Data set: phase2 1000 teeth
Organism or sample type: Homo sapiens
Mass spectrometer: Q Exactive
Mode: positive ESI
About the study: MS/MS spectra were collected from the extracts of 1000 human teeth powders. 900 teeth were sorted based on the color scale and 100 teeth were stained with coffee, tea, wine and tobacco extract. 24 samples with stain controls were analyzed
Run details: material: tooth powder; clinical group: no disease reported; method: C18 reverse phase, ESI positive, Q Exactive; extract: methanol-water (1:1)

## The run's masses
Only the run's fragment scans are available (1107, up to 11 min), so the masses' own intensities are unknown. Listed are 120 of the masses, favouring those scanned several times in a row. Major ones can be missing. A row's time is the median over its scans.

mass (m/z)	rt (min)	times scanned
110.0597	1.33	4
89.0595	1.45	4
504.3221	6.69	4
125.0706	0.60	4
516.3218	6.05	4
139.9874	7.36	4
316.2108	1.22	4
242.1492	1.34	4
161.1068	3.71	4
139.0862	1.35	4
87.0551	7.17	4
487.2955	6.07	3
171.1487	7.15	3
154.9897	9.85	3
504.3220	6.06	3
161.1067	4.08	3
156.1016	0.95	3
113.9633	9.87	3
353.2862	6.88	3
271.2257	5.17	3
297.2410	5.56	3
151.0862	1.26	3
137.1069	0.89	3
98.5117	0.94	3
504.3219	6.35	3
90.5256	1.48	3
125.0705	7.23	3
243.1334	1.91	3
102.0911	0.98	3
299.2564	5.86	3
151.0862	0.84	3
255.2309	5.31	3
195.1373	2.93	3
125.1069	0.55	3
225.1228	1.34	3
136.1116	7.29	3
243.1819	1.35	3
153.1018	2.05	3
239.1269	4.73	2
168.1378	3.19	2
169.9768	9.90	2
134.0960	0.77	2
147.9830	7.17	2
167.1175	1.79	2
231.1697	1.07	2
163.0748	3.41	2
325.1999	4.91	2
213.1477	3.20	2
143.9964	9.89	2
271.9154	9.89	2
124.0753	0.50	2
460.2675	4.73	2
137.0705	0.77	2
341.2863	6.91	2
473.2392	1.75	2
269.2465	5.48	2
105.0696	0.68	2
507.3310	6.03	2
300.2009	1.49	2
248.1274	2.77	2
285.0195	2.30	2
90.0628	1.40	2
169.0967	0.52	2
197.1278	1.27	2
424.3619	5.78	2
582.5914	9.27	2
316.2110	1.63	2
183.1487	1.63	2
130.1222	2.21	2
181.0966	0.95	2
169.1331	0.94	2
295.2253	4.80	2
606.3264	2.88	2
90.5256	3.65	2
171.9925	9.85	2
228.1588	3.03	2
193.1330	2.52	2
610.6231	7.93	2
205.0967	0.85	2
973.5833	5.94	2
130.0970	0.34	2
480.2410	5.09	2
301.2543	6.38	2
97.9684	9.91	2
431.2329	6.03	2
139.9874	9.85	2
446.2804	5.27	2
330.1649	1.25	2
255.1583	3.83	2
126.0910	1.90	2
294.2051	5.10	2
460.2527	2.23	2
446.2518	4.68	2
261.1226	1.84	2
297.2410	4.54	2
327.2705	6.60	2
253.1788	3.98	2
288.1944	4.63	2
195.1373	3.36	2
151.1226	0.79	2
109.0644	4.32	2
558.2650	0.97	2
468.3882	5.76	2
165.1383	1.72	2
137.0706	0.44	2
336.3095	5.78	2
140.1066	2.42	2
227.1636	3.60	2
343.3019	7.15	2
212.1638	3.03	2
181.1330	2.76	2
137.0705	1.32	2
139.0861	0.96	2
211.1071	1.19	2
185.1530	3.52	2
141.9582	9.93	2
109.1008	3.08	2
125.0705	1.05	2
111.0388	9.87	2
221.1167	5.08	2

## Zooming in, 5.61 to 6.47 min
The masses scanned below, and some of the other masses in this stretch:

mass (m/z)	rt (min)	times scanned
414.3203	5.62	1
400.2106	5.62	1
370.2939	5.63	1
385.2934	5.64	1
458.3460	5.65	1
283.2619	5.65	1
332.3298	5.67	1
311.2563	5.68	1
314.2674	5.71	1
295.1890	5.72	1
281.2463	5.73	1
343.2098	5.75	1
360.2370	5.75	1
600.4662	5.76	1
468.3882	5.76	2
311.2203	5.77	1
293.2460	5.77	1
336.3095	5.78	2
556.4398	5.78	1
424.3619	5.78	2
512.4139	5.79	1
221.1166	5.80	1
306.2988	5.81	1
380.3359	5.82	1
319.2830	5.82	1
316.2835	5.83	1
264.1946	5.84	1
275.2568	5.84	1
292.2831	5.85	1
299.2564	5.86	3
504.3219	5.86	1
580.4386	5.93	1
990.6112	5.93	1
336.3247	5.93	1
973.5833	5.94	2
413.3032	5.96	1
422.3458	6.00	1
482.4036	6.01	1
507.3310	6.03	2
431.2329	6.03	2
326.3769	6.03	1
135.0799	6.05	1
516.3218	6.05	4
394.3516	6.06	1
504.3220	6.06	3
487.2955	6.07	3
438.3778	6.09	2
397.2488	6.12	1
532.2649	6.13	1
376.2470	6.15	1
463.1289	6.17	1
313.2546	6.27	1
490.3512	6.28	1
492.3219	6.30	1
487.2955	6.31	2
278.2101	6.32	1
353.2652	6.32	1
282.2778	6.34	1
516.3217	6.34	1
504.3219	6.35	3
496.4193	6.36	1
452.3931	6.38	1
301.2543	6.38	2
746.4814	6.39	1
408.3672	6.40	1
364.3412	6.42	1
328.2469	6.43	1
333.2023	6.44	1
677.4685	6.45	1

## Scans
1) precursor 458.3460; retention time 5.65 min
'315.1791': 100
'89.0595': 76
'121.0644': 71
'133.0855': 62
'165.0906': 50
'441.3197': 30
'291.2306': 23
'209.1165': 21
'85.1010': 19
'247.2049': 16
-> Precursor loses NH3 to 441.3197. Assigned product ions: 315.1791 C16H27O6+, 121.0644 C8H9O+. Likely formula C25H44O6 ([M+NH4]+, ion C25H48NO6+). Class: Benzene and substituted derivatives.
Ranked candidates for C25H44O6 [M+NH4]+:
  CCCCCCC(C)(C)c1ccc(OCCOCCOCCOCCOCCO)cc1 0.28
  CCCCCCCCCc1ccc(OCCOCCOCCOCCOCCO)cc1 0.14
  not listed 0.58

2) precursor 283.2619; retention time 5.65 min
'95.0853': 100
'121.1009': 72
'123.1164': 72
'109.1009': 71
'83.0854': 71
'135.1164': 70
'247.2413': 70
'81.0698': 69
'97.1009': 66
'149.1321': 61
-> Likely formula C18H34O2 ([M+H]+, ion C18H35O2+).

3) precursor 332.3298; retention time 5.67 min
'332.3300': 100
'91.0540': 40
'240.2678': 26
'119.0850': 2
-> Assigned ions: 240.2678 C16H34N+, 119.0850 C9H11+, 91.0540 C7H7+. Composition C23H42N+; not identified further. Class: Benzene and substituted derivatives.

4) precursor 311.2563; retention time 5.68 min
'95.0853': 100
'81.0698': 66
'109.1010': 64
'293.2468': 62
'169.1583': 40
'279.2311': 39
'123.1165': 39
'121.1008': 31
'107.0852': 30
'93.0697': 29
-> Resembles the [M+H]+ spectrum of FA 20:2 (m/z 309.2788); the precursor differs by +O -CH2. Ion C19H35O3+, neutral C19H34O3. Treat the relationship as a lead only.

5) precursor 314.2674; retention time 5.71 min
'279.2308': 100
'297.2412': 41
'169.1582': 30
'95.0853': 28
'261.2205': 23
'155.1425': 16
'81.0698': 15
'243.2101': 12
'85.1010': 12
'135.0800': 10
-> Likely formula C18H32O3 ([M+NH4]+, ion C18H36NO3+).

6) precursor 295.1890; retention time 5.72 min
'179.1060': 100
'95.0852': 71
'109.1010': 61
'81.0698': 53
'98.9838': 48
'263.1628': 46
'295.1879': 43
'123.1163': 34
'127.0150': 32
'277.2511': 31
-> Composition C17H27O4+; not identified further.

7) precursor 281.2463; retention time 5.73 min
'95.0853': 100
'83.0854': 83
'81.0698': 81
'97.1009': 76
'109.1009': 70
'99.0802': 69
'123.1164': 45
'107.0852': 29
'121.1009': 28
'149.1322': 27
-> Composition C18H33O2+; not identified further. Class: Fatty Acyls.

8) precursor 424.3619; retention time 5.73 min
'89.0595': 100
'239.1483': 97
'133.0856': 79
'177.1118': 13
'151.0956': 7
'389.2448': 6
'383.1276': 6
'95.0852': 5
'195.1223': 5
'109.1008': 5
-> Likely Laureth-5, CCCCCCCCCCCCOCCOCCOCCOCCOCCO or a close isomer (C22H46O6, [M+NH4]+). Class: Organooxygen compounds.

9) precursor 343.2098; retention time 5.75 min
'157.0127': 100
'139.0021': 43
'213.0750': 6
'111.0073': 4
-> Peaks explained: 213.0750 C10H13O5+, 157.0127 C6H5O5+, 111.0073 C5H3O3+. [M+H]+ of C18H30O6; a weak lead is tributyl (Z)-prop-1-ene-1,2,3-tricarboxylate, CCCCOC(=O)C=C(CC(=O)OCCCC)C(=O)OCCCC or something close to it. Class: Carboxylic acids and derivatives.

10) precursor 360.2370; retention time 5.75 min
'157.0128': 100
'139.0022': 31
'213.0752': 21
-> Comes out with scan 9, and the two masses fit one molecule, C18H30O6, as [M+H]+ there and [M+NH4]+ here. So this ion is probably C18H34NO6+.

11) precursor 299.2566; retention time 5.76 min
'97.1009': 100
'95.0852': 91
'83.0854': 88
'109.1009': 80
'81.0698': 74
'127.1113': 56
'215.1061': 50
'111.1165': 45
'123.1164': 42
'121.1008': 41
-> Composition C18H35O3+; not identified further.

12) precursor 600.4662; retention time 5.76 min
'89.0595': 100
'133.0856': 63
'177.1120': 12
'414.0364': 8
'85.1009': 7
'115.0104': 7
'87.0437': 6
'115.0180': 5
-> Likely Polidocanol, CCCCCCCCCCCCOCCOCCOCCOCCOCCOCCOCCOCCOCCO or a close isomer (C30H62O10, [M+NH4]+). Class: Organooxygen compounds.

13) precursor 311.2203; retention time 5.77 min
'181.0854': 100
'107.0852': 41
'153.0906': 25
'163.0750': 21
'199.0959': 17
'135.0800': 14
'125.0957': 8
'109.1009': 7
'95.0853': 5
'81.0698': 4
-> Likely formula C18H30O4 ([M+H]+, ion C18H31O4+).
Ranked candidates for C18H30O4 [M+H]+:
  CC(C)COC(=O)C1=C(C(=O)OCC(C)C)C(C)CCC1C 0.09
  CC(C(=O)OCC(C)C)=C(C(=O)OCC(C)C)C1CCCC1 0.07
  dibutyl 3,6-dimethylcyclohexene-1,2-dicarboxylate, CCCCOC(=O)C1=C(C(=O)OCCCC)C(C)CCC1C 0.06
  CC1=CCC(C(=O)OCC(C)C)C(C(=O)OCC(C)C)C1C 0.05
  CC1=CC(C)C(C(=O)OCC(C)C)C(C(=O)OCC(C)C)C1 0.04
  not listed 0.69

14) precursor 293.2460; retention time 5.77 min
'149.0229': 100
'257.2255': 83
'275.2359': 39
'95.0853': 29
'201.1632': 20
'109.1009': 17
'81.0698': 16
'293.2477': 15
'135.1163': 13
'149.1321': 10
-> Precursor loses H2O to 275.2359, 2 H2O to 257.2255. Fragment formulas: 275.2359 C19H31O+, 257.2255 C19H29+, 95.0853 C7H11+. Likely formula C19H32O2 ([M+H]+, ion C19H33O2+).

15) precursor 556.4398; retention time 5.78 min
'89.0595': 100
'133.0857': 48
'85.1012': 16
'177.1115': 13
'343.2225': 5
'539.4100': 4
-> [M+NH4]+ of C28H58O9; a weak lead is Octaethylene glycol monododecyl ether, CCCCCCCCCCCCOCCOCCOCCOCCOCCOCCOCCOCCO or something close to it. Class: Organooxygen compounds.

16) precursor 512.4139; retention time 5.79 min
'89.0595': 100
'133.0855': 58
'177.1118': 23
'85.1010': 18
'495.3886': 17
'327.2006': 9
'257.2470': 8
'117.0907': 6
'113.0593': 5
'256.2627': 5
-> Precursor loses NH3 to 495.3886. Likely Dodecylheptaglycol, CCCCCCCCCCCCOCCOCCOCCOCCOCCOCCOCCO or a close isomer (C26H54O8, [M+NH4]+). Class: Organooxygen compounds.

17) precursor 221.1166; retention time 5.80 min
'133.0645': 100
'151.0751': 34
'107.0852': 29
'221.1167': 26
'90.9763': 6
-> Likely formula C13H16O3 ([M+H]+, ion C13H17O3+). Class: Benzene and substituted derivatives.
Ranked candidates for C13H16O3 [M+H]+:
  Cc1cc(C)cc(C(=O)OCC=CCO)c1 (in silico) 0.05
  Cc1ccc(C(=O)OCC=CCO)c(C)c1 (in silico) 0.05
  Cc1cccc(C(=O)OCC=CCO)c1C (in silico) 0.04
  not listed 0.86

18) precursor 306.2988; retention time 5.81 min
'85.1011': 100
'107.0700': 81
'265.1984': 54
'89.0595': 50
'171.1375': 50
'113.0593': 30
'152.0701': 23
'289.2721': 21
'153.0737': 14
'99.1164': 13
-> Precursor loses NH3 to 289.2721. Likely formula C17H36O3 ([M+NH4]+, ion C17H40NO3+).
Ranked candidates for C17H36O3 [M+NH4]+:
  2-(2-tridecoxyethoxy)ethanol, CCCCCCCCCCCCCOCCOCCO 0.16
  2-[2-(11-methyldodecoxy)ethoxy]ethanol, CC(C)CCCCCCCCCCOCCOCCO 0.08
  CCC(C)CCCCCCCCCOCCOCCO (in silico) 0.03
  not listed 0.73

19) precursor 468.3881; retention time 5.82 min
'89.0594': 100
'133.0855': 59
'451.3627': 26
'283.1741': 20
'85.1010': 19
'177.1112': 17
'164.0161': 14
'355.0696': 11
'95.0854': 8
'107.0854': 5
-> Precursor loses NH3 to 451.3627. Likely formula C24H50O7 ([M+NH4]+, ion C24H54NO7+). Class: Organooxygen compounds.
Ranked candidates for C24H50O7 [M+NH4]+:
  Hexaethylene glycol monododecyl ether, CCCCCCCCCCCCOCCOCCOCCOCCOCCOCCO 0.38
  CCCCCCCCCCC(C)OCCOCCOCCOCCOCCOCCO (in silico) 0.05
  not listed 0.57

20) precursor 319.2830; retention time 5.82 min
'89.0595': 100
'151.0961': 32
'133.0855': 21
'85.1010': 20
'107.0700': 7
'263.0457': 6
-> Fragments: 151.0961 C6H15O4+, 107.0700 C4H11O3+, 85.1010 C6H13+. C18H38O4, [M+H]+: Triethylene Glycol Monododecyl Ether or an isomer (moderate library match). CCCCCCCCCCCCOCCOCCOCCO Branching and double-bond position are not determined by this spectrum.

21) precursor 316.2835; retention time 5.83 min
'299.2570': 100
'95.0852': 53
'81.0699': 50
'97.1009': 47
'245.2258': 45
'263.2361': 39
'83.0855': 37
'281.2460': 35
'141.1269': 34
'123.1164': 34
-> Composition C18H38NO3+; not identified further. Class: Fatty Acyls.

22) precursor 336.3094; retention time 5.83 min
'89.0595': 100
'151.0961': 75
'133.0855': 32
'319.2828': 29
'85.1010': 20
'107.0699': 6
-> Appears at about the same time as scan 20, and the two masses fit one molecule, C18H38O4, as [M+H]+ there and [M+NH4]+ here. Precursor loses NH3 to 319.2828. Likely Triethylene Glycol Monododecyl Ether, CCCCCCCCCCCCOCCOCCOCCO or a close isomer (C18H38O4, [M+NH4]+). Class: Organooxygen compounds.

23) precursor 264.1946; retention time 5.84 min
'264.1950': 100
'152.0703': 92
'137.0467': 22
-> Likely formula C16H25NO2 ([M+H]+, ion C16H26NO2+). Class: Benzene and substituted derivatives.

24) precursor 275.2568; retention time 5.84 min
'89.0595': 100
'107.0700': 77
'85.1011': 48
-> Composition C16H35O3+; not identified further. Class: Organooxygen compounds.

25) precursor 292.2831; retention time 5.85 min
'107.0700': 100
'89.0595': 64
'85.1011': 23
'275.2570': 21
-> Precursor loses NH3 to 275.2570. Peaks explained: 275.2570 C16H35O3+, 107.0700 C4H11O3+, 85.1011 C6H13+. [M+NH4]+ of C16H34O3; a weak lead is 2-(2-dodecoxyethoxy)ethanol, CCCCCCCCCCCCOCCOCCO or something close to it. Class: Organooxygen compounds.

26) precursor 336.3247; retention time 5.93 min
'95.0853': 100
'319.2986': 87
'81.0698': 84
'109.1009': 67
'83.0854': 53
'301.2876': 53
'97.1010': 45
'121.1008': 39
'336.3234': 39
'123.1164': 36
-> Likely formula C22H41NO ([M+H]+, ion C22H42NO+).

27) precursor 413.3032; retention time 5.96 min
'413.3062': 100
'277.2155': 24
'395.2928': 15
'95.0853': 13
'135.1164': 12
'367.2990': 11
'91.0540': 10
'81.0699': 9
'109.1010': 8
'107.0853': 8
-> Likely formula C27H40O3 ([M+H]+, ion C27H41O3+). Class: Steroids and steroid derivatives.
Ranked candidates for C27H40O3 [M+H]+:
  CC(CCCC(C)C1CCC2C3C=CC4=CC(=O)CCC4(C)C3CCC12C)C(=O)O (in silico) 0.15
  COC(=O)CCCCC(C)C1CCC2C3C=CC4=CC(=O)CCC4(C)C3CCC12C 0.04
  not listed 0.81

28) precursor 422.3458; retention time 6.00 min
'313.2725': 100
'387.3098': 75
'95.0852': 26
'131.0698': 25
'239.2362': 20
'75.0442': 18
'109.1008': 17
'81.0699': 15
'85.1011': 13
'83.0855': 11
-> Likely formula C22H44O6 ([M+NH4]+, ion C22H48NO6+). Class: Glycerolipids.
Ranked candidates for C22H44O6 [M+NH4]+:
  [3-(2,3-dihydroxypropoxy)-2-hydroxypropyl] hexadecanoate, CCCCCCCCCCCCCCCC(=O)OCC(O)COCC(O)CO 0.44
  CC(C)CCCCCCCCCCCCC(=O)OCC(O)COCC(O)CO 0.05
  [2-(2,3-dihydroxypropoxy)-3-hydroxypropyl] hexadecanoate, CCCCCCCCCCCCCCCC(=O)OCC(CO)OCC(O)CO 0.04
  CCCCCCCCCCCCCCCC(=O)OC(CO)COCC(O)CO (in silico) 0.03
  not listed 0.44

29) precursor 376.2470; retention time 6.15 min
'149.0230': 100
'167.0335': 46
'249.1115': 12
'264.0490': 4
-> Assigned product ions: 249.1115 C14H17O4+, 167.0335 C8H7O4+, 149.0230 C8H5O3+. Likely formula C22H30O4 ([M+NH4]+, ion C22H34NO4+). Class: Benzene and substituted derivatives.

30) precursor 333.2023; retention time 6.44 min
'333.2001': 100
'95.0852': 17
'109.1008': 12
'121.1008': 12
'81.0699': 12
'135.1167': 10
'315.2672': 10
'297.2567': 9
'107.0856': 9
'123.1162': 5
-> Fragments with one fitting formula: 135.1167 C10H15+, 121.1008 C9H13+, 109.1008 C8H13+, 95.0852 C7H11+, 81.0699 C6H9+. Tentative formulas, best first: C18H30NaO4+ 0.21. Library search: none.

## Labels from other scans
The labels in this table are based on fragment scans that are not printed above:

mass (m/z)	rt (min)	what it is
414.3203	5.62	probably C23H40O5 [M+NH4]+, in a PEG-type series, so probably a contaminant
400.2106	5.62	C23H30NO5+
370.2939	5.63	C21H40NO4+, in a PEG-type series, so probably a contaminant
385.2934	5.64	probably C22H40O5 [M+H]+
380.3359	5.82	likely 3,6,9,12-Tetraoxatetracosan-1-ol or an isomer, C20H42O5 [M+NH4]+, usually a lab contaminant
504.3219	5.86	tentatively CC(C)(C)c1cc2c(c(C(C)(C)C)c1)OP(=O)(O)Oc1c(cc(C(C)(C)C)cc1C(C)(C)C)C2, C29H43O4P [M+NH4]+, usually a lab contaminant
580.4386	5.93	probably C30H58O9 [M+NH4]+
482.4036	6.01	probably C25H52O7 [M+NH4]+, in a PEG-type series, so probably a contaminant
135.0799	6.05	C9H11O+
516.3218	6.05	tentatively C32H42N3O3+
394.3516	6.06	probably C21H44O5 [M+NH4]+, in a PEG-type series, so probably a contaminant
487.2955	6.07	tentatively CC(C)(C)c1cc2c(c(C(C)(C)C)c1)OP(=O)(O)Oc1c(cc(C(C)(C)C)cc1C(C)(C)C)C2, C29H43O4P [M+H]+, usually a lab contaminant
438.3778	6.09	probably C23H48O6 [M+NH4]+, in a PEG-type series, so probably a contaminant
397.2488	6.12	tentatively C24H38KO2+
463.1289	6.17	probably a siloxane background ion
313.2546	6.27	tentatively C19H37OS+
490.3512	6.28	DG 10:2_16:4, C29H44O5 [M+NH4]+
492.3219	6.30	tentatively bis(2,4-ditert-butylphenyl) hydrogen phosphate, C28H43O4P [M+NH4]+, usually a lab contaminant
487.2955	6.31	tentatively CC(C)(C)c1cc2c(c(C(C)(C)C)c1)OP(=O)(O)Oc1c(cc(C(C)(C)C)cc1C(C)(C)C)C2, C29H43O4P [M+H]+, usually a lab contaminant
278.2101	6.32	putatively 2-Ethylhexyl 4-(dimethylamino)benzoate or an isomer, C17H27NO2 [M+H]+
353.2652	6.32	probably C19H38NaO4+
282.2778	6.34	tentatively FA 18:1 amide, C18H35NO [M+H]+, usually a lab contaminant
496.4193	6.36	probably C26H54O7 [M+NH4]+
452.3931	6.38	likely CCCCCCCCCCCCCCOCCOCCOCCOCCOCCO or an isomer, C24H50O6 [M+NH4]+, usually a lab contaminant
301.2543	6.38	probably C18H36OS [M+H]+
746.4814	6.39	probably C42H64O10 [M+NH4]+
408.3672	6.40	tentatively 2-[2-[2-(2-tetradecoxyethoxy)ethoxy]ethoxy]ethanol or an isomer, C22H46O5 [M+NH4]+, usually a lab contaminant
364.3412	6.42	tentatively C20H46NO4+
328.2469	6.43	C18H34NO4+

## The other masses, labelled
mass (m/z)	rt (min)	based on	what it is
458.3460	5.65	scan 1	probably C25H44O6 [M+NH4]+, in a PEG-type series, so probably a contaminant
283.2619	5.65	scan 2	probably C18H34O2 [M+H]+
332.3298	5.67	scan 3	C23H42N+
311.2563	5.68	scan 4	probably C19H34O3 [M+H]+
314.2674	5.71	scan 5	probably C18H32O3 [M+NH4]+
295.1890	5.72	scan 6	C17H27O4+
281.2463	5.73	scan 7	C18H33O2+
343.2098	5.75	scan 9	tentatively tributyl (Z)-prop-1-ene-1,2,3-tricarboxylate or an isomer, C18H30O6 [M+H]+, usually a lab contaminant
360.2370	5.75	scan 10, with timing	probably [M+NH4]+ of the molecule that gives 343.2098 (tentatively tributyl (Z)-prop-1-ene-1,2,3-tricarboxylate or an isomer), usually a lab contaminant
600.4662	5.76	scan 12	likely Polidocanol or an isomer, C30H62O10 [M+NH4]+, usually a lab contaminant
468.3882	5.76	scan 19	probably C24H50O7 [M+NH4]+, in a PEG-type series, so probably a contaminant
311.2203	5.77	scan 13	probably C18H30O4 [M+H]+
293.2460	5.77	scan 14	probably C19H32O2 [M+H]+
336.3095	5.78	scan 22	likely Triethylene Glycol Monododecyl Ether or an isomer, C18H38O4 [M+NH4]+, usually a lab contaminant
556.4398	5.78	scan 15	tentatively Octaethylene glycol monododecyl ether or an isomer, C28H58O9 [M+NH4]+, usually a lab contaminant
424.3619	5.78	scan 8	likely Laureth-5 or an isomer, C22H46O6 [M+NH4]+, usually a lab contaminant
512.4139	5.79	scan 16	likely Dodecylheptaglycol or an isomer, C26H54O8 [M+NH4]+, usually a lab contaminant
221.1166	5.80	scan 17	probably C13H16O3 [M+H]+
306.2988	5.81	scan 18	probably C17H36O3 [M+NH4]+, in a PEG-type series, so probably a contaminant
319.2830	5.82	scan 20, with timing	probably [M+H]+ of the molecule that gives 336.3095 (likely Triethylene Glycol Monododecyl Ether or an isomer), usually a lab contaminant
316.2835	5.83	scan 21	C18H38NO3+
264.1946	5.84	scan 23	probably C16H25NO2 [M+H]+
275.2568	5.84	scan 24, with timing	probably [M+H]+ of the molecule that gives 292.2831 (tentatively 2-(2-dodecoxyethoxy)ethanol or an isomer), usually a lab contaminant
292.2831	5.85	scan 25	tentatively 2-(2-dodecoxyethoxy)ethanol or an isomer, C16H34O3 [M+NH4]+, usually a lab contaminant
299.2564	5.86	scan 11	C18H35O3+
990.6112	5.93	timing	probably [2M+NH4]+ of the molecule that gives 504.3219 (C29H43O4P), usually a lab contaminant
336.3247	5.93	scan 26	probably C22H41NO [M+H]+
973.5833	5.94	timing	probably [2M+H]+ of the molecule that gives 504.3219 (C29H43O4P), usually a lab contaminant
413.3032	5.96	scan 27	probably C27H40O3 [M+H]+
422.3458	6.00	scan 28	probably C22H44O6 [M+NH4]+
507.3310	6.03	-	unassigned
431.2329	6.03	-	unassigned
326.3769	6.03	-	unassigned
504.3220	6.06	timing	probably [M+NH4]+ of the molecule that gives 487.2955 (C29H43O4P), usually a lab contaminant
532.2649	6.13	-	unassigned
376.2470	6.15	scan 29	probably C22H30O4 [M+NH4]+
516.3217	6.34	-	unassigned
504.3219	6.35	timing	probably [M+NH4]+ of the molecule that gives 487.2955 (C29H43O4P), usually a lab contaminant
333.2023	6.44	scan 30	unassigned
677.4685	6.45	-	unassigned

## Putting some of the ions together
- At 5.75 min, 2 masses probably come from one molecule, tentatively tributyl (Z)-prop-1-ene-1,2,3-tricarboxylate or an isomer (C18H30O6), usually a lab contaminant: 343.2098 [M+H]+ and 360.2370 [M+NH4]+.
- At 5.78 min, 2 masses probably come from one molecule, likely Triethylene Glycol Monododecyl Ether or an isomer (C18H38O4), usually a lab contaminant: 336.3095 [M+NH4]+ and 319.2830 [M+H]+.
- At 5.85 min, 2 masses probably come from one molecule, tentatively 2-(2-dodecoxyethoxy)ethanol or an isomer (C16H34O3), usually a lab contaminant: 292.2831 [M+NH4]+ and 275.2568 [M+H]+.
- At 5.86 min, 3 masses probably come from one molecule, tentatively CC(C)(C)c1cc2c(c(C(C)(C)C)c1)OP(=O)(O)Oc1c(cc(C(C)(C)C)cc1C(C)(C)C)C2 (C29H43O4P), usually a lab contaminant: 504.3219 [M+NH4]+, 973.5833 [2M+H]+ and 990.6112 [2M+NH4]+.
- At 6.07 min, 2 masses probably come from one molecule, tentatively CC(C)(C)c1cc2c(c(C(C)(C)C)c1)OP(=O)(O)Oc1c(cc(C(C)(C)C)cc1C(C)(C)C)C2 (C29H43O4P), usually a lab contaminant: 487.2955 [M+H]+ and 504.3220 [M+NH4]+.
- At 6.31 min, 2 masses probably come from one molecule, tentatively CC(C)(C)c1cc2c(c(C(C)(C)C)c1)OP(=O)(O)Oc1c(cc(C(C)(C)C)cc1C(C)(C)C)C2 (C29H43O4P), usually a lab contaminant: 487.2955 [M+H]+ and 504.3219 [M+NH4]+.